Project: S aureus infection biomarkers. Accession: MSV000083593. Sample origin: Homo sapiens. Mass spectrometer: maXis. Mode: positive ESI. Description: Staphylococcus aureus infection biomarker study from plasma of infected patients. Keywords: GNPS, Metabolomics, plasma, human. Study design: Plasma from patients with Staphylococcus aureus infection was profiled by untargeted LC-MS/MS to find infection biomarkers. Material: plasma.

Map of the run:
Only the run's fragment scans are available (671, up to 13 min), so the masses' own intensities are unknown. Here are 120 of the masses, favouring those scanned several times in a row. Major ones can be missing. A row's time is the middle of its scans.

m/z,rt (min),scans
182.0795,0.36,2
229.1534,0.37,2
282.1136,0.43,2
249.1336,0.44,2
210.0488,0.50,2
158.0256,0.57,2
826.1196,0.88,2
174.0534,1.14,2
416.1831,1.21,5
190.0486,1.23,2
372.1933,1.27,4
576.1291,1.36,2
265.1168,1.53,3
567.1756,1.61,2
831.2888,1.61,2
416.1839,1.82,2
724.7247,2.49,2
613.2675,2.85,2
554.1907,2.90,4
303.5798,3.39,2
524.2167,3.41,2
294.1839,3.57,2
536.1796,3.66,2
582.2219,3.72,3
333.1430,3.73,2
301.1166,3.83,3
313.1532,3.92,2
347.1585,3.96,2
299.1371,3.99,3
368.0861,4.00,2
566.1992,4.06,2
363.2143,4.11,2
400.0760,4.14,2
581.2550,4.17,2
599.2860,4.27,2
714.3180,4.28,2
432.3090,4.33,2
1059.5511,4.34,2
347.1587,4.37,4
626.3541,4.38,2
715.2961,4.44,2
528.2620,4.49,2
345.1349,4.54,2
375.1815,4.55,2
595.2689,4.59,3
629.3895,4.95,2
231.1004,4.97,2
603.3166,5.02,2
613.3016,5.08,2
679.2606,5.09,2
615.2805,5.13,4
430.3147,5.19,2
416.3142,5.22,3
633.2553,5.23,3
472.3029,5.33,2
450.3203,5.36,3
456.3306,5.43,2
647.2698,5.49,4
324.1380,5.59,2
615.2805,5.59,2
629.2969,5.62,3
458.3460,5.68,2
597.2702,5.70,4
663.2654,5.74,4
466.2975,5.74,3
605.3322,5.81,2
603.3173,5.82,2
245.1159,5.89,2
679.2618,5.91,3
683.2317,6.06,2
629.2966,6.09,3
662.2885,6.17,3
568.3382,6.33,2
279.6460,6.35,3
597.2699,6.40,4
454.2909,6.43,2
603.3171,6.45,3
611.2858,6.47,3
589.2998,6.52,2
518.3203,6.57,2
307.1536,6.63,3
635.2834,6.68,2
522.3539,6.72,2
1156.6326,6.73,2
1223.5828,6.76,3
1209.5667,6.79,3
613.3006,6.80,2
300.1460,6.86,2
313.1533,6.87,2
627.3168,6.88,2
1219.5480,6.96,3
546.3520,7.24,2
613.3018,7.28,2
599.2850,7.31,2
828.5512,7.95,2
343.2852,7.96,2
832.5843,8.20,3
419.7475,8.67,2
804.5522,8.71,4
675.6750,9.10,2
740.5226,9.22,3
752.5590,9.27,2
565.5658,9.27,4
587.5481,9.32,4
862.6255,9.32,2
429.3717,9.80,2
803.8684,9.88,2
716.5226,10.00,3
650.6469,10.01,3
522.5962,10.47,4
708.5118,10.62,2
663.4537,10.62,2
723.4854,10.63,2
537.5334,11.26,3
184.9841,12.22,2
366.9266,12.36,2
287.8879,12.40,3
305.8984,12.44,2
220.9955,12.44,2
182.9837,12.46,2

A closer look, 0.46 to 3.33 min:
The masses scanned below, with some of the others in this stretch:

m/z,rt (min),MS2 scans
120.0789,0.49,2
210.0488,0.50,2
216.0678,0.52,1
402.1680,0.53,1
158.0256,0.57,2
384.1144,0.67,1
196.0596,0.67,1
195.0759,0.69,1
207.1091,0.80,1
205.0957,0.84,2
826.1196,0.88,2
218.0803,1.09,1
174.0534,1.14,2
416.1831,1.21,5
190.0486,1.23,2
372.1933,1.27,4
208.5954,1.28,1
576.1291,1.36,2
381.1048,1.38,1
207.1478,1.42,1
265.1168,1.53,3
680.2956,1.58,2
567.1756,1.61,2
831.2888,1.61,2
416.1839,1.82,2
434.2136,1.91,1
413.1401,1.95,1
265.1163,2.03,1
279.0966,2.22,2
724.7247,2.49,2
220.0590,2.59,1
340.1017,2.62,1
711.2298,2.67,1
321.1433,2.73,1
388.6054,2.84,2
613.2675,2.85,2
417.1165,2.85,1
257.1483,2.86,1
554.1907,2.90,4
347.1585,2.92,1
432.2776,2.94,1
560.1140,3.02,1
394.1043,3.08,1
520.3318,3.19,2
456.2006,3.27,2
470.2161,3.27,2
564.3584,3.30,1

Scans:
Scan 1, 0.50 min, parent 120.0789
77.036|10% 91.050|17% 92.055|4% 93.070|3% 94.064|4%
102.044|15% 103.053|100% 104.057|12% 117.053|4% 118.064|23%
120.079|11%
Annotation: The ion is C8H10N+.
Fragment ions: 103.053 C8H7+; 120.079 C8H10N+ precursor

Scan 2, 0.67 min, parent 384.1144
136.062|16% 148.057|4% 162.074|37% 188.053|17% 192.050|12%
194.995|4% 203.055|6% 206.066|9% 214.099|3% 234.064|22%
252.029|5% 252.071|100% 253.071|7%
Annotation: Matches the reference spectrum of S-N6-succinyladenosine. Formula C14H17N5O8, ion [M+H]+, structure O=C(O)CC(Nc1ncnc2c1ncn2C1OC(CO)C(O)C1O)C(=O)O. Compound class: Purine nucleosides.
Fragment ions: 188.053 C7H10NO5+; 206.066 C8H8N5O2+; 252.071 C9H10N5O4+ from *n1cnc2c(NC(CC(=O)O)C(=O)O)ncnc21

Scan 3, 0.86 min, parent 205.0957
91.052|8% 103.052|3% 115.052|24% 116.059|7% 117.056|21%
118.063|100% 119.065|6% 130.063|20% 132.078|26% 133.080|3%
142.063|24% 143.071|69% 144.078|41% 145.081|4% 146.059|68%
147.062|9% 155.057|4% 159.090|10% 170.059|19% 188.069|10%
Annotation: Tryptophan, C11H12N2O2, [M+H]+, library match (level 2). SMILES NC(Cc1c[nH]c2ccccc12)C(=O)O. Class: Organoheterocyclic compounds / Indoles and derivatives.
Fragment ions: 91.052 C7H7+; 115.052 C9H7+; 118.063 C8H8N+ from *c1c[nH]c2ccccc12; 130.063 C9H8N+ indolylmethyl (quinolinium); 132.078 C9H10N+ from *Cc1c[nH]c2ccccc12; 142.063 C10H8N+; 144.078 C10H10N+; 146.059 C9H8NO+; 159.090 C10H11N2+ tryptophan immonium; 170.059 C11H8NO+; 188.069 C11H10NO2+

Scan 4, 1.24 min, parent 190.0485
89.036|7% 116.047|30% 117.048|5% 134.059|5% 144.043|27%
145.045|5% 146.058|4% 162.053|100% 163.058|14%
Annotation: [M+H]+ of Kynurenic acid (C10H7NO3); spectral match. c1ccc2c(=O)cc(C(=O)O)[nH]c2c1. Belongs to Organoheterocyclic compounds > Quinolines and derivatives.
Fragment ions: 89.036 C7H5+; 116.047 C8H6N+; 134.059 C8H8NO+; 144.043 C9H6NO+; 162.053 C9H8NO2+

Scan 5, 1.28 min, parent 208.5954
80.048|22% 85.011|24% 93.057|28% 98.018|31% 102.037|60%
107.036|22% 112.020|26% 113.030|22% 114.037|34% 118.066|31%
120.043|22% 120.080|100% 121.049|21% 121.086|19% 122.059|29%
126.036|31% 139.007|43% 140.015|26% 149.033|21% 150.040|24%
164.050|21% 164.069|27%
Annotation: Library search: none. No confident formula.

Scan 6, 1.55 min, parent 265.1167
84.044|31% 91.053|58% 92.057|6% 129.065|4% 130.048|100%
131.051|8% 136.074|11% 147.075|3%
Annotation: Level 2: Phenylacetylglutamine | C13H16N2O4 | [M+H]+ | NC(=O)CCC(NC(=O)Cc1ccccc1)C(=O)O. Class: Organic acids and derivatives / Carboxylic acids and derivatives.
Fragment ions: 84.044 C4H6NO+; 91.053 C7H7+ benzyl/tropylium; 129.065 C5H9N2O2+; 130.048 C5H8NO3+ from *C(CCC(N)=O)C(=O)O; 136.074 C8H10NO+ from *NC(=O)Cc1ccccc1; 147.075 C5H11N2O3+ from *NC(CCC(N)=O)C(=O)O

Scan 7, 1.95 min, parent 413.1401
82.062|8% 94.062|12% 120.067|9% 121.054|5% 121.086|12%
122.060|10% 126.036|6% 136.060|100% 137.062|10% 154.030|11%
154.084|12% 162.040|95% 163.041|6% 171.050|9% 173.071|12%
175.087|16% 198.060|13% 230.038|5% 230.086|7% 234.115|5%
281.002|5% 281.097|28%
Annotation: C15H20N6O8, [M+H]+: N6-Threonylcarbamoyladenosine or an isomer (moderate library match). CC(O)C(NC(=O)Nc1ncnc2c1ncn2C1OC(CO)C(O)C1O)C(=O)O. Class: Purine nucleosides.
Fragment ions: 162.040 C6H4N5O+; 281.097 C10H13N6O4+

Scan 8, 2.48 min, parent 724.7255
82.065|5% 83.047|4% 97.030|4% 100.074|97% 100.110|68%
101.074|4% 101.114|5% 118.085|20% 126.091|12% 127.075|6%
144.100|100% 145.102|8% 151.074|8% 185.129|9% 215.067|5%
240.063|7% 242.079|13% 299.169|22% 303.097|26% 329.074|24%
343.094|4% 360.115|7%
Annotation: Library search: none. No confident formula. By mass alone: 118.085 C5H12NO2+, 100.110 C6H14N+.

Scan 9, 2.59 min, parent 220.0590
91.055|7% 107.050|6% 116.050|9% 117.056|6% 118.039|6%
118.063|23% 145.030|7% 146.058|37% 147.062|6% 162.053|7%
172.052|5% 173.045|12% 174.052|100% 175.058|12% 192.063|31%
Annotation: Level 3: related to the [M+H-H2O]+ ion of Caffeic acid, O=C(O)C=Cc1ccc(O)c(O)c1, with +C2H3NO (+57.0215 Da). (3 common, 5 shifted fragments) Ion formula C11H10NO4+. The formula is firmer than the structure.
Fragment ions: 107.050 C7H7O+; 118.063 C8H8N+; 146.058 C9H8NO+; 174.052 C10H8NO2+; 192.063 C10H10NO3+

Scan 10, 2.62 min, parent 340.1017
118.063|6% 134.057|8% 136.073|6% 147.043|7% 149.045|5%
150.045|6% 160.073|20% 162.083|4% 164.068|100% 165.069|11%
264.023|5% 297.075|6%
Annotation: Ion C15H18NO8+, likely [M+H]+ of C15H17NO8; structure open. Likely class: Organooxygen compounds.
Fragment ions: 118.063 C8H8N+; 134.057 C8H8NO+; 136.073 C8H10NO+; 147.043 C9H7O2+; 149.045 C5H9O5+; 160.073 C10H10NO+; 164.068 C9H10NO2+

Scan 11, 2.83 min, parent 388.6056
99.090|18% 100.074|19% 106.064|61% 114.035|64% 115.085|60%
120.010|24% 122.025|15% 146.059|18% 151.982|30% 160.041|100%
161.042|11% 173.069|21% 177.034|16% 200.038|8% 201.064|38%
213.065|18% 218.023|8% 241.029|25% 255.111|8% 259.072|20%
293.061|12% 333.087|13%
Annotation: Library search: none. No confident formula. By mass alone: 115.085 C5H11N2O+, 99.090 C5H11N2+.

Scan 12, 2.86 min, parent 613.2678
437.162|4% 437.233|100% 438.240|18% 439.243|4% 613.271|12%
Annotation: Ion formula probably C24H46NaO16+. Another ion of the same compound would help confirm this.
Fragment ions: 437.162 C16H30NaO12+; 437.233 C18H38NaO10+

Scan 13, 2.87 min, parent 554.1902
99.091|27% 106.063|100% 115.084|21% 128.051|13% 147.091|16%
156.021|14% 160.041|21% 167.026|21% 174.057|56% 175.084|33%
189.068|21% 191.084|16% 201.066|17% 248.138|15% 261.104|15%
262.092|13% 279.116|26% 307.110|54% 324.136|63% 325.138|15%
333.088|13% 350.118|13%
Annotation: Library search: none. No confident formula. By mass alone: 115.084 C5H11N2O+, 99.091 C5H11N2+.

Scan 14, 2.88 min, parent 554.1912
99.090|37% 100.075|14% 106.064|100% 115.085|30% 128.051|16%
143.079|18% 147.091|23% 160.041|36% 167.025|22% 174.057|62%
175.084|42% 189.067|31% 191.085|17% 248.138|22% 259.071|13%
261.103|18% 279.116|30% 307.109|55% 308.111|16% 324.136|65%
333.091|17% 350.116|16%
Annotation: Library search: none. No confident formula. By mass alone: 115.085 C5H11N2O+, 99.090 C5H11N2+.

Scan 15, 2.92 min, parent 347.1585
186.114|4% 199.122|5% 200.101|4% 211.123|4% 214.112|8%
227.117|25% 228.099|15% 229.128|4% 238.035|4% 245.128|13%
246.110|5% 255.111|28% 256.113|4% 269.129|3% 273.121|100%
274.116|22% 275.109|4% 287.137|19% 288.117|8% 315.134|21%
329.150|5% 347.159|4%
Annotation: Ion C18H23N2O5+, likely [M+H]+ of C18H22N2O5; structure open.
Fragment ions: 199.122 C13H15N2+; 211.123 C14H15N2+; 227.117 C14H15N2O+; 228.099 C14H14NO2+; 245.128 C14H17N2O2+; 246.110 C14H16NO3+; 255.111 C15H15N2O2+; 273.121 C15H17N2O3+; 287.137 C16H19N2O3+; 315.134 C17H19N2O4+; 347.159 C18H23N2O5+ precursor

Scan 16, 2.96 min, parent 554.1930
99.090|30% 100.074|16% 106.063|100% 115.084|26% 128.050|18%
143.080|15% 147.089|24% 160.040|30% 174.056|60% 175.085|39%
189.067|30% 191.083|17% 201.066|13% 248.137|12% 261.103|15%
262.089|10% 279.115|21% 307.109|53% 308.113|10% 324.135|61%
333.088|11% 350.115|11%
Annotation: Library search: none. No confident formula. By mass alone: 115.084 C5H11N2O+, 99.090 C5H11N2+.

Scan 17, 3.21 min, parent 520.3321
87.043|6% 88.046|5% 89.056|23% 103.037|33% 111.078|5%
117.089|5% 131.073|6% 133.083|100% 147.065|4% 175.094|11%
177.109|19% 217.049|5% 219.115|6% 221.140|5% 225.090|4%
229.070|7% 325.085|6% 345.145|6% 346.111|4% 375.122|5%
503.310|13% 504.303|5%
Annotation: Likely undecaethylene glycol, OCCOCCOCCOCCOCCOCCOCCOCCOCCOCCOCCO (C22H46O12, [M+NH4]+). Likely class: Organooxygen compounds.
Ranked candidates for C22H46O12 [M+NH4]+: undecaethylene glycol, OCCOCCOCCOCCOCCOCCOCCOCCOCCOCCOCCO, p=0.87; not listed, p=0.13
Fragment ions: 87.043 C4H7O2+; 103.037 C4H7O3+; 111.078 C7H11O+; 117.089 C6H13O2+; 133.083 C6H13O3+ from *CCOCCOCCO; 147.065 C6H11O4+; 175.094 C8H15O4+; 217.049 C12H9O4+; 219.115 C17H15+; 225.090 C15H13O2+; 229.070 C10H13O6+

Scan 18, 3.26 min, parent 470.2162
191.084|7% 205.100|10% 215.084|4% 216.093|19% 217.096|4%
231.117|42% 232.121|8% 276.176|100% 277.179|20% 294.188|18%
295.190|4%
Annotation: The ion is C26H32NO7+.

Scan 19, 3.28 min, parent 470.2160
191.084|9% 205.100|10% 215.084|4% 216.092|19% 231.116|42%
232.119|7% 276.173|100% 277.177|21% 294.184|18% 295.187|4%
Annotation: Ion C26H32NO7+, likely [M+H]+ of C26H31NO7; structure open. Likely class: Organooxygen compounds.
Ranked candidates for C26H31NO7 [M+H]+: CN(C)CCC=C1c2ccccc2CC(OC2OC(C(=O)O)C(O)C(O)C2O)c2ccccc21 (in silico), p=0.18; C[N+](C)(CCC=C1c2ccccc2CC(O)c2ccccc21)C1OC(C(=O)[O-])C(O)C(O)C1O, p=0.09; not listed, p=0.73
Fragment ions: 191.084 C15H11+; 205.100 C16H13+; 231.116 C18H15+; 276.173 C20H22N+; 294.184 C20H24NO+

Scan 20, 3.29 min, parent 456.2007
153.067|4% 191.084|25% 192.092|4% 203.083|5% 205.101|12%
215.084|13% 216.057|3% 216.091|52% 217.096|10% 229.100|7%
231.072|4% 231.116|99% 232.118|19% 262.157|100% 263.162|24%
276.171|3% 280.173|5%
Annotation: Tentatively CNCCC=C1c2ccccc2CC(OC2OC(C(=O)O)C(O)C(O)C2O)c2ccccc21 or a related isomer (C25H29NO7, [M+H]+). Likely class: Organooxygen compounds.
Fragment ions: 153.067 C12H9+; 191.084 C15H11+; 203.083 C16H11+; 205.101 C16H13+; 215.084 C17H11+; 229.100 C18H13+; 231.116 C18H15+; 262.157 C19H20N+

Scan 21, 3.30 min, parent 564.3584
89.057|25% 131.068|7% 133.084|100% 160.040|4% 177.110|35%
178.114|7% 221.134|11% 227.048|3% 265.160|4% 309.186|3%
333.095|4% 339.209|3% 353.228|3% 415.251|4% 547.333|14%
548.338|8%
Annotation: C24H50O13, [M+NH4]+: dodecaethylene glycol or an isomer (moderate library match). OCCOCCOCCOCCOCCOCCOCCOCCOCCOCCOCCOCCO. Class: Organooxygen compounds.
Fragment ions: 131.068 C6H11O3+; 133.084 C6H13O3+; 177.110 C8H17O4+; 547.333 C24H51O13+

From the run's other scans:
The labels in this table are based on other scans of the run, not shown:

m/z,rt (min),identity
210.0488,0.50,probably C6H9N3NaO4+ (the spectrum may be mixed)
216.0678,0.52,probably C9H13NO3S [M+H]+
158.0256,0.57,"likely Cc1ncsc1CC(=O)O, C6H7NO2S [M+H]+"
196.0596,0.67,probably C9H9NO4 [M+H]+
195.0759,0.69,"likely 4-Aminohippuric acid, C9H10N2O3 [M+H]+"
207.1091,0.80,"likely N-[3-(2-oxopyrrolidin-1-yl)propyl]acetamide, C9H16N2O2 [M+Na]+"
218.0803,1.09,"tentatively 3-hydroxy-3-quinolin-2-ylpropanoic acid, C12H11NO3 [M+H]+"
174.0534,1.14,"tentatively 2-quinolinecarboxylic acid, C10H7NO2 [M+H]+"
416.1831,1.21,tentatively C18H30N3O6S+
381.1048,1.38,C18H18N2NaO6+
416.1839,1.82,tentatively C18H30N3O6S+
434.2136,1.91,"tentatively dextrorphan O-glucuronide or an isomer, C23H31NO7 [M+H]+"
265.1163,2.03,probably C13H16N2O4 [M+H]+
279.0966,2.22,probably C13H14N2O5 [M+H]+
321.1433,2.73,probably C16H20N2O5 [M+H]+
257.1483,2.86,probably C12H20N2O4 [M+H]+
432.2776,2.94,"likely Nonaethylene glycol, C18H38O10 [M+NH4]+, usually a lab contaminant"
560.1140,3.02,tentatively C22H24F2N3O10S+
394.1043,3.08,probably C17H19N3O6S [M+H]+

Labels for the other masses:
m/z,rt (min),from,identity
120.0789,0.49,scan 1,C8H10N+
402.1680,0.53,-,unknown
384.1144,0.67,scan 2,"putatively S-N6-succinyladenosine, C14H17N5O8 [M+H]+"
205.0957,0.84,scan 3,"putatively Tryptophan, C11H12N2O2 [M+H]+"
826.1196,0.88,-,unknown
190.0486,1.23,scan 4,"putatively Kynurenic acid, C10H7NO3 [M+H]+"
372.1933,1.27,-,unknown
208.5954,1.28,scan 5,unknown
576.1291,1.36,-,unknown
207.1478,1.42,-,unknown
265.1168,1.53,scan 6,"putatively Phenylacetylglutamine, C13H16N2O4 [M+H]+"
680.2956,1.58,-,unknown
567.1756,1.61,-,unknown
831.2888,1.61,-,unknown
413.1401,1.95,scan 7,"tentatively N6-Threonylcarbamoyladenosine or an isomer, C15H20N6O8 [M+H]+"
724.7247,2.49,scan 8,unknown
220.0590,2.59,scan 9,C11H10NO4+
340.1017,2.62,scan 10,probably C15H17NO8 [M+H]+
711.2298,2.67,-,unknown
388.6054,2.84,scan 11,unknown
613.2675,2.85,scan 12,tentatively C24H46NaO16+
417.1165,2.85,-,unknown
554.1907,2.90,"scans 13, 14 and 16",unknown
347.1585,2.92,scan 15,probably C18H22N2O5 [M+H]+
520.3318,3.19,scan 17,"likely undecaethylene glycol, C22H46O12 [M+NH4]+, usually a lab contaminant"
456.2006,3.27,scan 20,"tentatively CNCCC=C1c2ccccc2CC(OC2OC(C(=O)O)C(O)C(O)C2O)c2ccccc21 or an isomer, C25H29NO7 [M+H]+"
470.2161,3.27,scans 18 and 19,probably C26H31NO7 [M+H]+
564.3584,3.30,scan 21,"tentatively dodecaethylene glycol or an isomer, C24H50O13 [M+NH4]+, usually a lab contaminant"